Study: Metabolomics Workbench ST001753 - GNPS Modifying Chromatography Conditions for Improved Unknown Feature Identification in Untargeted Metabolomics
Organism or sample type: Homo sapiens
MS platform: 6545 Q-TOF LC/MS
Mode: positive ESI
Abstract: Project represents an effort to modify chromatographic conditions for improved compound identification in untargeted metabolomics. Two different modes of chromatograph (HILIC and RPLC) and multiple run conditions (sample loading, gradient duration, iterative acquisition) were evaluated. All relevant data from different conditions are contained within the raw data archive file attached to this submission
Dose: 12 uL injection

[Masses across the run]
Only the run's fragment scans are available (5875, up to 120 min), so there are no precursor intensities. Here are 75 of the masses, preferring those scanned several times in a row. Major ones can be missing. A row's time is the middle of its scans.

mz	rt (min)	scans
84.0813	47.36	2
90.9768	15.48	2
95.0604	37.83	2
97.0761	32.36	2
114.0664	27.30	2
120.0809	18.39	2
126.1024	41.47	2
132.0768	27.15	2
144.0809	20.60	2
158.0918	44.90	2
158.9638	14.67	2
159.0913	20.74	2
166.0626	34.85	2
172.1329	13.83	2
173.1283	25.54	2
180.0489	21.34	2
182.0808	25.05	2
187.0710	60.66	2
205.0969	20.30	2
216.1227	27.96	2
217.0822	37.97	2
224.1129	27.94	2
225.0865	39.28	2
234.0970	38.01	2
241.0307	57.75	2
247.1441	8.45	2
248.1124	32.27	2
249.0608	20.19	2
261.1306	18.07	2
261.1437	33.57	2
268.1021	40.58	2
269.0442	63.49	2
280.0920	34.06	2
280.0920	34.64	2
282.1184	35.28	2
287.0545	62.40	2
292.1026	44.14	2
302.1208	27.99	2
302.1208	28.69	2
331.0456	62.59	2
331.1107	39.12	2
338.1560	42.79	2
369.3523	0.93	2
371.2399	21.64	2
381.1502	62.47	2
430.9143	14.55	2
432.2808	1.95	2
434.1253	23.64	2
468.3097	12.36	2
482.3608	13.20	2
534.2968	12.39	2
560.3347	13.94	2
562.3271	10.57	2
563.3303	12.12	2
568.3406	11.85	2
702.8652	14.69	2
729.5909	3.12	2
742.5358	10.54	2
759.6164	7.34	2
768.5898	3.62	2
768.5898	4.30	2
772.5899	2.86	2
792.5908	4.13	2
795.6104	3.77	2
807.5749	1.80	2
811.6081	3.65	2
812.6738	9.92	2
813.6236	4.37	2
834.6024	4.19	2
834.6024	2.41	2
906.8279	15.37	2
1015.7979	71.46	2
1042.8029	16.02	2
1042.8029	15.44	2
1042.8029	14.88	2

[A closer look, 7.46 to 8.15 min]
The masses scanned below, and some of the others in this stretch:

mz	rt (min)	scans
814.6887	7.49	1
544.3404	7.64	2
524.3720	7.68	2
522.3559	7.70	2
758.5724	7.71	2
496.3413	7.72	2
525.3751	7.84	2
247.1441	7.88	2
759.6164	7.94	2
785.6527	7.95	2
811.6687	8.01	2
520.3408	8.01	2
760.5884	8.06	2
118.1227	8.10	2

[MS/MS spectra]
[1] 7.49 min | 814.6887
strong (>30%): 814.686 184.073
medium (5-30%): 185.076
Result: Likely the lipid SM 42:2;O2 (C47H93N2O6P, [M+H]+). The selected precursor is its M+1 isotope peak.

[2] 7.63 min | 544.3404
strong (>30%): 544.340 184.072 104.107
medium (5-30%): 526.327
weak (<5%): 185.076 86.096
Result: Tentatively the lipid LPC 20:4 (C28H50NO7P, [M+H]+).
Peaks:
86.096: C5H12N+
104.107: C5H14NO+
184.072: C5H15NO4P+
526.327: C28H49NO6P+
544.340: precursor

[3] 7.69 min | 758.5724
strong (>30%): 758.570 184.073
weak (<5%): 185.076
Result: Likely formula C42H80NO8P ([M+H]+, ion C42H81NO8P+). Likely class: Glycerophospholipids.
Peaks:
184.073: C5H15NO4P+
758.570: precursor

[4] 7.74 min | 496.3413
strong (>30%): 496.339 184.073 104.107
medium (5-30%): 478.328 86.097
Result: Fragments are those of a lysophosphatidylcholine. Mass fits LPC 16:0, C24H50NO7P, as [M+H]+.
Peaks:
86.097: C5H12N+
104.107: C5H14NO+
184.073: C5H15NO4P+
478.328: C24H49NO6P+
496.339: precursor

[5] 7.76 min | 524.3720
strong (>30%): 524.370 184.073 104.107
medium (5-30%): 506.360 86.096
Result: [M+H]+ of LPC 18:0, C26H54NO7P (rule-based lipid annotation).
Peaks:
86.096: C5H12N+
104.107: C5H14NO+
184.073: C5H15NO4P+
506.360: C26H53NO6P+
524.370: precursor

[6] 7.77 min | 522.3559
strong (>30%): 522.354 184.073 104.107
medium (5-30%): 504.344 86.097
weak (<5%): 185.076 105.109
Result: LPC 18:1, C26H52NO7P, [M+H]+; lysophosphatidylcholine by its class-specific fragments.
Peaks:
86.097: C5H12N+
104.107: C5H14NO+
184.073: C5H15NO4P+
504.344: C26H51NO6P+
522.354: precursor

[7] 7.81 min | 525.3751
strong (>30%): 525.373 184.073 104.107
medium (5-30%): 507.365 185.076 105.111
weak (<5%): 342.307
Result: The ion is C26H55NO7P+. Likely class: Glycerophospholipids. The selected precursor is its M+1 isotope peak.

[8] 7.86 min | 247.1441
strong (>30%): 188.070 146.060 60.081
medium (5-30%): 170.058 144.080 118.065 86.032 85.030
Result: Neutral formula C14H18N2O2 ([M+H]+); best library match Hypaphorine, SMILES [nH]1cc(CC(C(=O)[O-])[N+](C)(C)C)c2ccccc12. Compound class: Carboxylic acids and derivatives.
Peaks:
60.081: C3H10N+ protonated trimethylamine
118.065: C8H8N+ (piece *c1c[nH]c2ccccc12)
144.080: C10H10N+
146.060: C9H8NO+
188.070: C11H10NO2+

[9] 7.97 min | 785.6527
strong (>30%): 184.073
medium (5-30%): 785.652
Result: Likely the lipid SM 40:2;O2 (C45H89N2O6P, [M+H]+).
Peaks:
184.073: C5H15NO4P+
785.652: precursor

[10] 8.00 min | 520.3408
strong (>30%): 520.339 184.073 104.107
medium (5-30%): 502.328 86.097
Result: LPC 18:2, C26H50NO7P, [M+H]+; lysophosphatidylcholine by its class-specific fragments.
Peaks:
86.097: C5H12N+
104.107: C5H14NO+
184.073: C5H15NO4P+
502.328: C26H49NO6P+
520.339: precursor

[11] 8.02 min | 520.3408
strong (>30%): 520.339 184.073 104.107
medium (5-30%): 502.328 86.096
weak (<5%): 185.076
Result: LPC 18:2, C26H50NO7P, [M+H]+; lysophosphatidylcholine by its class-specific fragments.
Peaks:
86.096: C5H12N+
104.107: C5H14NO+
184.073: C5H15NO4P+
502.328: C26H49NO6P+
520.339: precursor

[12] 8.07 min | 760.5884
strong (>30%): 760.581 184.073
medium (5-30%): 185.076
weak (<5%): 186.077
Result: Likely formula C42H82NO8P ([M+H]+, ion C42H83NO8P+). Likely class: Glycerophospholipids.
Peaks:
184.073: C5H15NO4P+
760.581: precursor

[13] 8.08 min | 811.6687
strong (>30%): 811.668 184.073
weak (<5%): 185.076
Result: [M+H]+ of SM 42:3;O2, C47H91N2O6P.
Peaks:
184.073: C5H15NO4P+
811.668: precursor

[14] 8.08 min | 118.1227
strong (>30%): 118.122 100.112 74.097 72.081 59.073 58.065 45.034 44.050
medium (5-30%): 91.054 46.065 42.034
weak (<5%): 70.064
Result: N,N-Diethylethanolamine, C6H15NO, [M+H]+, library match (level 2). SMILES CCN(CC)CCO. Compound class: Organic nitrogen compounds / Organonitrogen compounds.
Peaks:
44.050: C2H6N+
45.034: C2H5O+
46.065: C2H8N+
58.065: C3H8N+
70.064: C4H8N+
72.081: C4H10N+
74.097: C4H12N+
100.112: C6H14N+
118.122: precursor

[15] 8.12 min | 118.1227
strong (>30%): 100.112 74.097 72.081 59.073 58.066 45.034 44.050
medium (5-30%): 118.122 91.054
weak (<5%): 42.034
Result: Level 2: N,N-Diethylethanolamine | C6H15NO | [M+H]+ | CCN(CC)CCO. Compound class: Organic nitrogen compounds > Organonitrogen compounds.
Peaks:
44.050: C2H6N+
45.034: C2H5O+
58.066: C3H8N+
72.081: C4H10N+
74.097: C4H12N+
100.112: C6H14N+
118.122: precursor

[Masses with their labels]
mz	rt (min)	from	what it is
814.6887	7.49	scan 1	perhaps an isotope peak of C47H94N2O6P+
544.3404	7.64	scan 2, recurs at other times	tentatively LPC 20:4, C28H50NO7P [M+H]+ (perhaps background, or a peak's tail)
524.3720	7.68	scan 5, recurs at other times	LPC 18:0, C26H54NO7P [M+H]+ (perhaps background, or a peak's tail)
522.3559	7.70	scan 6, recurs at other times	LPC 18:1, C26H52NO7P [M+H]+ (perhaps background, or a peak's tail)
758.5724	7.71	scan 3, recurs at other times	probably C42H80NO8P [M+H]+ (perhaps background, or a peak's tail)
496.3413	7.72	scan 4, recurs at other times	LPC 16:0, C24H50NO7P [M+H]+ (perhaps background, or a peak's tail)
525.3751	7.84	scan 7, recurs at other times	perhaps an isotope peak of C26H55NO7P+ (perhaps background, or a peak's tail)
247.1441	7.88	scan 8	putatively Hypaphorine, C14H18N2O2 [M+H]+
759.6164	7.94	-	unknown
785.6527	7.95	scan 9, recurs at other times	likely SM 40:2;O2, C45H89N2O6P [M+H]+ (perhaps background, or a peak's tail)
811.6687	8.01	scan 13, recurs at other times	SM 42:3;O2, C47H91N2O6P [M+H]+ (perhaps background, or a peak's tail)
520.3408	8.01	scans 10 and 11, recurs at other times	LPC 18:2, C26H50NO7P [M+H]+ (perhaps background, or a peak's tail)
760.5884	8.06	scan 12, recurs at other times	probably C42H82NO8P [M+H]+ (perhaps background, or a peak's tail)
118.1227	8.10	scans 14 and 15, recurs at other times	putatively N,N-Diethylethanolamine, C6H15NO [M+H]+, usually a lab contaminant (perhaps background, or a peak's tail)